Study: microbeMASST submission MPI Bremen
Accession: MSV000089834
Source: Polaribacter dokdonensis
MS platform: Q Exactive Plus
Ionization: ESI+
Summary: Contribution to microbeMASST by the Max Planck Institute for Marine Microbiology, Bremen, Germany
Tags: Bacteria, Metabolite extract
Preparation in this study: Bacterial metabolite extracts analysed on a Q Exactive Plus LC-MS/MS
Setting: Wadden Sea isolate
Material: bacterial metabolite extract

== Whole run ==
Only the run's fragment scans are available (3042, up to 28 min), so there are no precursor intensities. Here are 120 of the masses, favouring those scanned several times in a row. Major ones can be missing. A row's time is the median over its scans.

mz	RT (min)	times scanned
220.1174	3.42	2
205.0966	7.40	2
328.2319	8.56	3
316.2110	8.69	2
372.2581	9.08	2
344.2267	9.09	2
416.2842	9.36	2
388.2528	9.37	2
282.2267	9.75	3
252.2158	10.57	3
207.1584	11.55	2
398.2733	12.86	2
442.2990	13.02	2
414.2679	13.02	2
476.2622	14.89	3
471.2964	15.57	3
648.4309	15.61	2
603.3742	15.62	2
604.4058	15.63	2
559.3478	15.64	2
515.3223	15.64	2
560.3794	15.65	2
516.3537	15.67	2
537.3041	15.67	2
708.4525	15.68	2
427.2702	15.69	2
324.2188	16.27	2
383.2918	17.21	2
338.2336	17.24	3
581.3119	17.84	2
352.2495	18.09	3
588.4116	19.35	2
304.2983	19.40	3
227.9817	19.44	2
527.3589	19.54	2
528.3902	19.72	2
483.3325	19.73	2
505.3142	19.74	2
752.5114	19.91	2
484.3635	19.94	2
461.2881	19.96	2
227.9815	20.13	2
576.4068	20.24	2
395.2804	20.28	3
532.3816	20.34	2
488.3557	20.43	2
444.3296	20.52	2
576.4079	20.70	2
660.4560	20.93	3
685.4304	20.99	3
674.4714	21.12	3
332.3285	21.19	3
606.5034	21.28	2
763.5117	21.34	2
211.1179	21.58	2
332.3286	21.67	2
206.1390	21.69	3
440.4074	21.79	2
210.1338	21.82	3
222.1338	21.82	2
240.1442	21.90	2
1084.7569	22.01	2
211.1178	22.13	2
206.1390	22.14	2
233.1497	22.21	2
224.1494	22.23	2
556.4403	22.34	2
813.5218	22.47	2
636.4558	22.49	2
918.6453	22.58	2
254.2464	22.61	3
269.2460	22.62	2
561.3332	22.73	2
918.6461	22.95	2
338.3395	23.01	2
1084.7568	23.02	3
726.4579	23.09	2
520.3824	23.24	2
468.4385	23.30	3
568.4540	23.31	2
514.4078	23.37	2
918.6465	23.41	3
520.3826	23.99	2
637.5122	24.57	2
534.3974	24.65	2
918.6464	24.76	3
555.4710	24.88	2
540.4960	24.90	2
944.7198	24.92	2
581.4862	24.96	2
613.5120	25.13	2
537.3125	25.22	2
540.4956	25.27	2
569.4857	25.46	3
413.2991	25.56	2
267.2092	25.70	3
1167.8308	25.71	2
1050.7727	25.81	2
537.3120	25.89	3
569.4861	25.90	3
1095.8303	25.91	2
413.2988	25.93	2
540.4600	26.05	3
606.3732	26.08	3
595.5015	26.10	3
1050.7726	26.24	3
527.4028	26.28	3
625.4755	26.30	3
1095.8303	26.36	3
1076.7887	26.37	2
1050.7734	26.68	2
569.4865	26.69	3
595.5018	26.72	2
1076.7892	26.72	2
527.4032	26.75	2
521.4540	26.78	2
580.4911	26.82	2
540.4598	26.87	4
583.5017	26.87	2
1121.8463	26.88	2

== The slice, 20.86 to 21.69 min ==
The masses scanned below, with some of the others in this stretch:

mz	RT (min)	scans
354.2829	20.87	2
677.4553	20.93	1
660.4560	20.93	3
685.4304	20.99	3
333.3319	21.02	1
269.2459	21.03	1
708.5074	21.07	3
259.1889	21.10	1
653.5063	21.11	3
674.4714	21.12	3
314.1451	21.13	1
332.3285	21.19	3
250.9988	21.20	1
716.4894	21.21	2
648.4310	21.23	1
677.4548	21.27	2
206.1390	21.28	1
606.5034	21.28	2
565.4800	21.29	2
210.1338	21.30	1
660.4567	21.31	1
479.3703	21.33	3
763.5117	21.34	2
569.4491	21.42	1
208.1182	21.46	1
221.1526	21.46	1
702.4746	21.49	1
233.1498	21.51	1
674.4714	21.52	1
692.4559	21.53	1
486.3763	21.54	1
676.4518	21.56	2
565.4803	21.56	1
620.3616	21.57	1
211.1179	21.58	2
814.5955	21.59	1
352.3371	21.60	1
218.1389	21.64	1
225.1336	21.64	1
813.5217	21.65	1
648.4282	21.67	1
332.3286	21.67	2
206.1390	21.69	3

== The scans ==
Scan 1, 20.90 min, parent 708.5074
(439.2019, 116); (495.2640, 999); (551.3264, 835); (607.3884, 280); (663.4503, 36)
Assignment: Formula candidates: C44H71NO4P+ 0.10.

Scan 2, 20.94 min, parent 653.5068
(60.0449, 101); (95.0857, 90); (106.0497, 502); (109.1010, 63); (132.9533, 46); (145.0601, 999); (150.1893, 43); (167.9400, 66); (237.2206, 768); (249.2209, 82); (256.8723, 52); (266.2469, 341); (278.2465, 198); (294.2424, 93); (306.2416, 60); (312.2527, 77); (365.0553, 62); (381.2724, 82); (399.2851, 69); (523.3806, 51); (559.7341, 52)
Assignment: C37H69N2O7+; most likely C37H68N2O7 as [M+H]+. No structure assigned. Class: Carboxylic acids and derivatives.
Annotated peaks:
  60.0449 = C2H6NO+
  95.0857 = C7H11+
  106.0497 = C3H8NO3+
  109.1010 = C8H13+
  145.0601 = C5H9N2O3+
  237.2206 = C16H29O+
  249.2209 = C17H29O+
  266.2469 = C17H32NO+
  278.2465 = C18H32NO+
  294.2424 = C18H32NO2+
  306.2416 = C19H32NO2+
  312.2527 = C18H34NO3+
  399.2851 = C21H39N2O5+

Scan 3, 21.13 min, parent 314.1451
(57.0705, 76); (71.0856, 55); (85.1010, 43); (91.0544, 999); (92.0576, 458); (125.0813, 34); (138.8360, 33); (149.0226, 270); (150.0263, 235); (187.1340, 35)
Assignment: Likely Benzyl butyl phthalate, CCCCOC(=O)c1ccccc1C(=O)OCc1ccccc1 or a close isomer (C19H20O4, [M+H]+). The selected precursor is its M+1 isotope peak.

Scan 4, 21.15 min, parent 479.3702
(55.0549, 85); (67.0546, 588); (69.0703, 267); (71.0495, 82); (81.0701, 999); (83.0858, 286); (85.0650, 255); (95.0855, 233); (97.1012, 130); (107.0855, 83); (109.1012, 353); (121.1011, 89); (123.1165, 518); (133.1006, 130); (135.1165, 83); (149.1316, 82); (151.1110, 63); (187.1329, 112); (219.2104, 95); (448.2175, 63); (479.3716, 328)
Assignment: The ion is C29H51O5+.
Annotated peaks:
  55.0549 = C4H7+
  67.0546 = C5H7+
  69.0703 = C5H9+
  71.0495 = C4H7O+
  81.0701 = C6H9+
  83.0858 = C6H11+
  85.0650 = C5H9O+
  95.0855 = C7H11+
  97.1012 = C7H13+
  107.0855 = C8H11+
  109.1012 = C8H13+
  121.1011 = C9H13+
  123.1165 = C9H15+
  133.1006 = C10H13+
  135.1165 = C10H15+
  149.1316 = C11H17+
  151.1110 = C10H15O+
  187.1329 = C10H19O3+
  219.2104 = C16H27+
  479.3716 = precursor

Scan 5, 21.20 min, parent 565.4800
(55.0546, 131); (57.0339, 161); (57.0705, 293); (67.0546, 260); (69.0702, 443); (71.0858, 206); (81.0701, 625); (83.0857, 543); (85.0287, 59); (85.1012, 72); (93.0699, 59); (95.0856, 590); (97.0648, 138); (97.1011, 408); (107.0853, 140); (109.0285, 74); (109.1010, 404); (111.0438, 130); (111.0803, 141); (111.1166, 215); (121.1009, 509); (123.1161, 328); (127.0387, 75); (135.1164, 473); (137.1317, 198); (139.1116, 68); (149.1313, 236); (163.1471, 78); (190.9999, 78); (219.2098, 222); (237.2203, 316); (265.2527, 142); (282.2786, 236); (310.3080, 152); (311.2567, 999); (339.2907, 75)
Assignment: The ion is C35H65O5+.
Annotated peaks:
  55.0546 = C4H7+
  57.0339 = C3H5O+
  57.0705 = C4H9+
  67.0546 = C5H7+
  69.0702 = C5H9+
  71.0858 = C5H11+
  81.0701 = C6H9+
  83.0857 = C6H11+
  85.0287 = C4H5O2+
  85.1012 = C6H13+
  93.0699 = C7H9+
  95.0856 = C7H11+
  97.0648 = C6H9O+
  97.1011 = C7H13+
  107.0853 = C8H11+
  109.0285 = C6H5O2+
  109.1010 = C8H13+
  111.0438 = C6H7O2+
  111.0803 = C7H11O+
  111.1166 = C8H15+
  121.1009 = C9H13+
  123.1161 = C9H15+
  127.0387 = C6H7O3+
  135.1164 = C10H15+
  137.1317 = C10H17+
  139.1116 = C9H15O+
  149.1313 = C11H17+
  163.1471 = C12H19+
  219.2098 = C16H27+
  237.2203 = C16H29O+
  265.2527 = C18H33O+
  311.2567 = C19H35O3+

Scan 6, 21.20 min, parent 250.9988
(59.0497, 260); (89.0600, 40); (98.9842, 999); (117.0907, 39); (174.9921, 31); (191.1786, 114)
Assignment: C6H14Cl2O4P+; most likely C6H13Cl2O4P as [M+H]+. No structure assigned.

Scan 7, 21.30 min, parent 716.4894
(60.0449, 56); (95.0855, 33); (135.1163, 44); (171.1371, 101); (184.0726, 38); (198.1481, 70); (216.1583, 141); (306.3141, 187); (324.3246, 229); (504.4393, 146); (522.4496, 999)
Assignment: Ion formula probably C38H70NO11+. The call may need more than this one scan.
Annotated peaks:
  135.1163 = C10H15+
  171.1371 = C10H19O2+
  198.1481 = C11H20NO2+
  216.1583 = C11H22NO3+
  306.3141 = C21H40N+
  324.3246 = C21H42NO+
  504.4393 = C32H58NO3+
  522.4496 = C32H60NO4+

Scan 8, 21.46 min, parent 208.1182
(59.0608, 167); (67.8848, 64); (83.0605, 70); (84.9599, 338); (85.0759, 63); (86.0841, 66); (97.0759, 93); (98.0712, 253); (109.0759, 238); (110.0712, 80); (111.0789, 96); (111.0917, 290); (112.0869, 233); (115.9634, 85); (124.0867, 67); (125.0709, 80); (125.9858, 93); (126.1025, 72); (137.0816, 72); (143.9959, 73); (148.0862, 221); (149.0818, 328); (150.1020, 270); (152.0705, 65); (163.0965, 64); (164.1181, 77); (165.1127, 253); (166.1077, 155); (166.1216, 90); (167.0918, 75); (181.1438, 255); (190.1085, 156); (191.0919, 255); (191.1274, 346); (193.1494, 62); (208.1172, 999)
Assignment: Neutral losses: NH3 to 191.0919, H2O to 190.1085, C2H2O to 166.1077, HNCO to 165.1127. By mass alone: 164.1181 C9H14N3+, 163.0965 C7H15O4+, 150.1020 C8H12N3+, 149.0818 C7H9N4+, 148.0862 C8H10N3+, 126.1025 C6H12N3+, 125.0709 C6H9N2O+, 124.0867 C6H10N3+, 112.0869 C5H10N3+, 111.0917 C6H11N2+, 110.0712 C5H8N3+, 109.0759 C6H9N2+, 98.0712 C4H8N3+, 97.0759 C5H9N2+, 85.0759 C4H9N2+, 83.0605 C4H7N2+, 59.0608 C2H7N2+.

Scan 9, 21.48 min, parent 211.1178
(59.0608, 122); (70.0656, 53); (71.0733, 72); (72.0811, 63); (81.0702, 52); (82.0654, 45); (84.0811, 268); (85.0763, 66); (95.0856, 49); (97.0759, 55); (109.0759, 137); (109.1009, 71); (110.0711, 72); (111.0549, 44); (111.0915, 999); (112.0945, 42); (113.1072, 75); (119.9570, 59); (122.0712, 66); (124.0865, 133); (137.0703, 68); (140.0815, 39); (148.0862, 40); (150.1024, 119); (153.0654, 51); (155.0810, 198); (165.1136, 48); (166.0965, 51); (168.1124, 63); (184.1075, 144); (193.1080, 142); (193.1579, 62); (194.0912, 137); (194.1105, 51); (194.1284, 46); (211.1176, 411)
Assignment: The ion is C9H15N4O2+.
Annotated peaks:
  59.0608 = C2H7N2+
  70.0656 = C4H8N+
  72.0811 = C4H10N+
  81.0702 = C6H9+
  82.0654 = C5H8N+
  84.0811 = C5H10N+
  85.0763 = C4H9N2+
  95.0856 = C7H11+
  97.0759 = C5H9N2+
  109.0759 = C6H9N2+
  110.0711 = C5H8N3+
  111.0549 = C5H7N2O+
  111.0915 = C6H11N2+
  113.1072 = C6H13N2+ (C3H2N2O2 lost)
  122.0712 = C6H8N3+ (C3H7NO2 lost)
  124.0865 = C6H10N3+ (C3H5NO2 lost)
  137.0703 = C7H9N2O+ (C2H6N2O lost)
  150.1024 = C8H12N3+ (CH3NO2 lost)
  153.0654 = C7H9N2O2+ (C2H6N2 lost)
  155.0810 = C7H11N2O2+ (C2H4N2 lost)
  165.1136 = C8H13N4+ (CH2O2 lost)
  166.0965 = C8H12N3O+ (CH3NO lost)
  168.1124 = C8H14N3O+ (HNCO lost)
  184.1075 = C8H14N3O2+ (HCN lost)
  193.1080 = C9H13N4O+ (H2O lost)
  194.0912 = C9H12N3O2+ (NH3 lost)
  211.1176 = precursor

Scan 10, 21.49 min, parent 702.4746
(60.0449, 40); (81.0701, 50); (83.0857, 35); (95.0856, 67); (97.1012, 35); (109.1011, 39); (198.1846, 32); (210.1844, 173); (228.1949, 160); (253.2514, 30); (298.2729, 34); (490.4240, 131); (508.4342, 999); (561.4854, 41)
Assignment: Ion formula probably C37H68NO11+.
Annotated peaks:
  81.0701 = C6H9+
  95.0856 = C7H11+
  210.1844 = C13H24NO+
  228.1949 = C13H26NO2+
  490.4240 = C31H56NO3+
  508.4342 = C31H58NO4+
  561.4854 = C36H65O4+

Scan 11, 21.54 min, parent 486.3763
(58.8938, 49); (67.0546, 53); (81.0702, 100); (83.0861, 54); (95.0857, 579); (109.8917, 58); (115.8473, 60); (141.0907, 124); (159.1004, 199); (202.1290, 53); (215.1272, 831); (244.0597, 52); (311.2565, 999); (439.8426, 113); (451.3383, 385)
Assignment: C27H52NO6+; most likely C27H48O6 as [M+NH4]+. No structure assigned.
Annotated peaks:
  67.0546 = C5H7+
  81.0702 = C6H9+
  83.0861 = C6H11+
  95.0857 = C7H11+
  141.0907 = C8H13O2+
  159.1004 = C8H15O3+
  215.1272 = C11H19O4+
  311.2565 = C19H35O3+

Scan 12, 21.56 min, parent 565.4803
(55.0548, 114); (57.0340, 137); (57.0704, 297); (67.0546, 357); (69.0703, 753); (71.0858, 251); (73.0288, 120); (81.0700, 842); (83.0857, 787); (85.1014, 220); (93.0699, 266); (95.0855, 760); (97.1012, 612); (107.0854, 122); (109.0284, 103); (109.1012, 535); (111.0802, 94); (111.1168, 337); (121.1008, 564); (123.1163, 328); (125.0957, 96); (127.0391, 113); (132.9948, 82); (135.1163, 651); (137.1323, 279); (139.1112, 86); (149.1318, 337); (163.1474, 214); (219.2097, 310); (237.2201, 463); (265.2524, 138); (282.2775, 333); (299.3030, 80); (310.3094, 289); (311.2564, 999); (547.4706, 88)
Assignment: The ion is C35H65O5+.
Annotated peaks:
  55.0548 = C4H7+
  57.0340 = C3H5O+
  57.0704 = C4H9+
  67.0546 = C5H7+
  69.0703 = C5H9+
  71.0858 = C5H11+
  73.0288 = C3H5O2+
  81.0700 = C6H9+
  83.0857 = C6H11+
  85.1014 = C6H13+
  93.0699 = C7H9+
  95.0855 = C7H11+
  97.1012 = C7H13+
  107.0854 = C8H11+
  109.0284 = C6H5O2+
  109.1012 = C8H13+
  111.0802 = C7H11O+
  111.1168 = C8H15+
  121.1008 = C9H13+
  123.1163 = C9H15+
  125.0957 = C8H13O+
  127.0391 = C6H7O3+
  135.1163 = C10H15+
  137.1323 = C10H17+
  139.1112 = C9H15O+
  149.1318 = C11H17+
  163.1474 = C12H19+
  219.2097 = C16H27+
  237.2201 = C16H29O+
  265.2524 = C18H33O+
  311.2564 = C19H35O3+
  547.4706 = C35H63O4+ (H2O lost)

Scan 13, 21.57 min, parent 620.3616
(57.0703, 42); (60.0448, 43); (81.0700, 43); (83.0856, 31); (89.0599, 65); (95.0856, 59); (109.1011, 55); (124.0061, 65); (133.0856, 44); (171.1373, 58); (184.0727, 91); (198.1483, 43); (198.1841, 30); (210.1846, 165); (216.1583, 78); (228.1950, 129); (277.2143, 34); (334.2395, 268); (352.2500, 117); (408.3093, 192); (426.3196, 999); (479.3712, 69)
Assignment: Ion formula probably C30H54NO12+.
Annotated peaks:
  57.0703 = C4H9+
  60.0448 = C2H6NO+
  81.0700 = C6H9+
  89.0599 = C4H9O2+
  95.0856 = C7H11+
  109.1011 = C8H13+
  133.0856 = C6H13O3+
  171.1373 = C10H19O2+
  198.1483 = C11H20NO2+
  210.1846 = C13H24NO+
  216.1583 = C11H22NO3+
  228.1950 = C13H26NO2+
  408.3093 = C24H42NO4+
  426.3196 = C24H44NO5+
  479.3712 = C29H51O5+

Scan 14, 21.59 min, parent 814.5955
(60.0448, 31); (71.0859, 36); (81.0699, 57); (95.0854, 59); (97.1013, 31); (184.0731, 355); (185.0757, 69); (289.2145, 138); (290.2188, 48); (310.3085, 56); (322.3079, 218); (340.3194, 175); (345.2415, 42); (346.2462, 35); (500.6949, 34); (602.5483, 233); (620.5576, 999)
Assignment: By mass alone: 95.0854 C7H11+, 81.0699 C6H9+.

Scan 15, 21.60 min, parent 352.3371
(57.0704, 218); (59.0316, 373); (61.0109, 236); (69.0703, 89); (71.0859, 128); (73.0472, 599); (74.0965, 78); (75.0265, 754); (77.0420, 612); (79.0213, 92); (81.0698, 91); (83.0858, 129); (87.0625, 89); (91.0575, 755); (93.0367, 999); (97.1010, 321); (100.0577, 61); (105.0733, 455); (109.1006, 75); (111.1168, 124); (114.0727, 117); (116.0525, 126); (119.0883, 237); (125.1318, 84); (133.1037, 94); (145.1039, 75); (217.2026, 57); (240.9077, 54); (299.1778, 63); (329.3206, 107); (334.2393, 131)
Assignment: By mass alone: 125.1318 C9H17+, 111.1168 C8H15+, 109.1006 C8H13+, 97.1010 C7H13+, 83.0858 C6H11+, 81.0698 C6H9+, 74.0965 C4H12N+, 71.0859 C5H11+, 69.0703 C5H9+, 57.0704 C4H9+.

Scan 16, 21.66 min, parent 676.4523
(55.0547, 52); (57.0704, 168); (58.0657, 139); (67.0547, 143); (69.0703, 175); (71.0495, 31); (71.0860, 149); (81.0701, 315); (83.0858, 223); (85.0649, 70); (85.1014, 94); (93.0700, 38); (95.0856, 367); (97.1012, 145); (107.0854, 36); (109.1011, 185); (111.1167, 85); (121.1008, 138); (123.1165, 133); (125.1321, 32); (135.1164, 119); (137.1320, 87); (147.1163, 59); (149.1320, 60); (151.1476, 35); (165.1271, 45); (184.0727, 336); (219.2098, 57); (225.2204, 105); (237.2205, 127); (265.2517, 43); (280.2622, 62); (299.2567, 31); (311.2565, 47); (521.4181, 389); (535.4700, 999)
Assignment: By mass alone: 149.1320 C11H17+, 147.1163 C11H15+, 137.1320 C10H17+, 135.1164 C10H15+, 123.1165 C9H15+, 121.1008 C9H13+, 111.1167 C8H15+, 109.1011 C8H13+, 97.1012 C7H13+, 95.0856 C7H11+, 85.1014 C6H13+, 85.0649 C5H9O+, 83.0858 C6H11+, 81.0701 C6H9+, 71.0860 C5H11+, 69.0703 C5H9+, 67.0547 C5H7+, 58.0657 C3H8N+, 55.0547 C4H7+. Formula candidates: C35H67NO9P+ 0.27.

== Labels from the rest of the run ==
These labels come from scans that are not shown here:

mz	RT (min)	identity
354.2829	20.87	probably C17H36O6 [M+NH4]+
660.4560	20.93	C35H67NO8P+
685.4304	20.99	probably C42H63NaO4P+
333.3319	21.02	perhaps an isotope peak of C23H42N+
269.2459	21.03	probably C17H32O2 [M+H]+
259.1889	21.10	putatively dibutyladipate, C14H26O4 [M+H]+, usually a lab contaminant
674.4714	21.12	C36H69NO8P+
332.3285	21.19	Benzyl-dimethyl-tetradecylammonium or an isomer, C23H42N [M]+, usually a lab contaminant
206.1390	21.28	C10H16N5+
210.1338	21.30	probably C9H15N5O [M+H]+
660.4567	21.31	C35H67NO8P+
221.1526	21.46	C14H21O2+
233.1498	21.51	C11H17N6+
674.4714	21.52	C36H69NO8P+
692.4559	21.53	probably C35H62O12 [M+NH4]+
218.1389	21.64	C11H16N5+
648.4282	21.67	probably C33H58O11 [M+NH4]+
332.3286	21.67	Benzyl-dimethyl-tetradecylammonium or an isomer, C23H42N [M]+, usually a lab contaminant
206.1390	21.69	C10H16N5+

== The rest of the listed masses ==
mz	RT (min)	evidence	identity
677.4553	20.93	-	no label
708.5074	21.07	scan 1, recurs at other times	no label (perhaps background, or a peak's tail)
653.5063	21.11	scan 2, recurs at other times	probably C37H68N2O7 [M+H]+ (perhaps background, or a peak's tail)
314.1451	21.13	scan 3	perhaps an isotope peak of C19H21O4+
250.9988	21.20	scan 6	probably C6H13Cl2O4P [M+H]+
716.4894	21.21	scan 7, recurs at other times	tentatively C38H70NO11+ (perhaps background, or a peak's tail)
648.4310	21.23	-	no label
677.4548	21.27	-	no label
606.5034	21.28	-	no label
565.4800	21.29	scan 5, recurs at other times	C35H65O5+ (perhaps background, or a peak's tail)
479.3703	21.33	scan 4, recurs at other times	C29H51O5+ (perhaps background, or a peak's tail)
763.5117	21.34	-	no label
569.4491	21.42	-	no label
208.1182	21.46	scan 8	no label
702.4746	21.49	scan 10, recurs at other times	tentatively C37H68NO11+ (perhaps background, or a peak's tail)
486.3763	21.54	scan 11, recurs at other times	probably C27H48O6 [M+NH4]+ (perhaps background, or a peak's tail)
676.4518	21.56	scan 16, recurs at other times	no label (perhaps background, or a peak's tail)
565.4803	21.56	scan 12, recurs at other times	C35H65O5+ (perhaps background, or a peak's tail)
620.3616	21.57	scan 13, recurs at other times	tentatively C30H54NO12+ (perhaps background, or a peak's tail)
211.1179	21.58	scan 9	C9H15N4O2+
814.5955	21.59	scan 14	no label
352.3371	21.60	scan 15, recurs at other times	no label (perhaps background, or a peak's tail)
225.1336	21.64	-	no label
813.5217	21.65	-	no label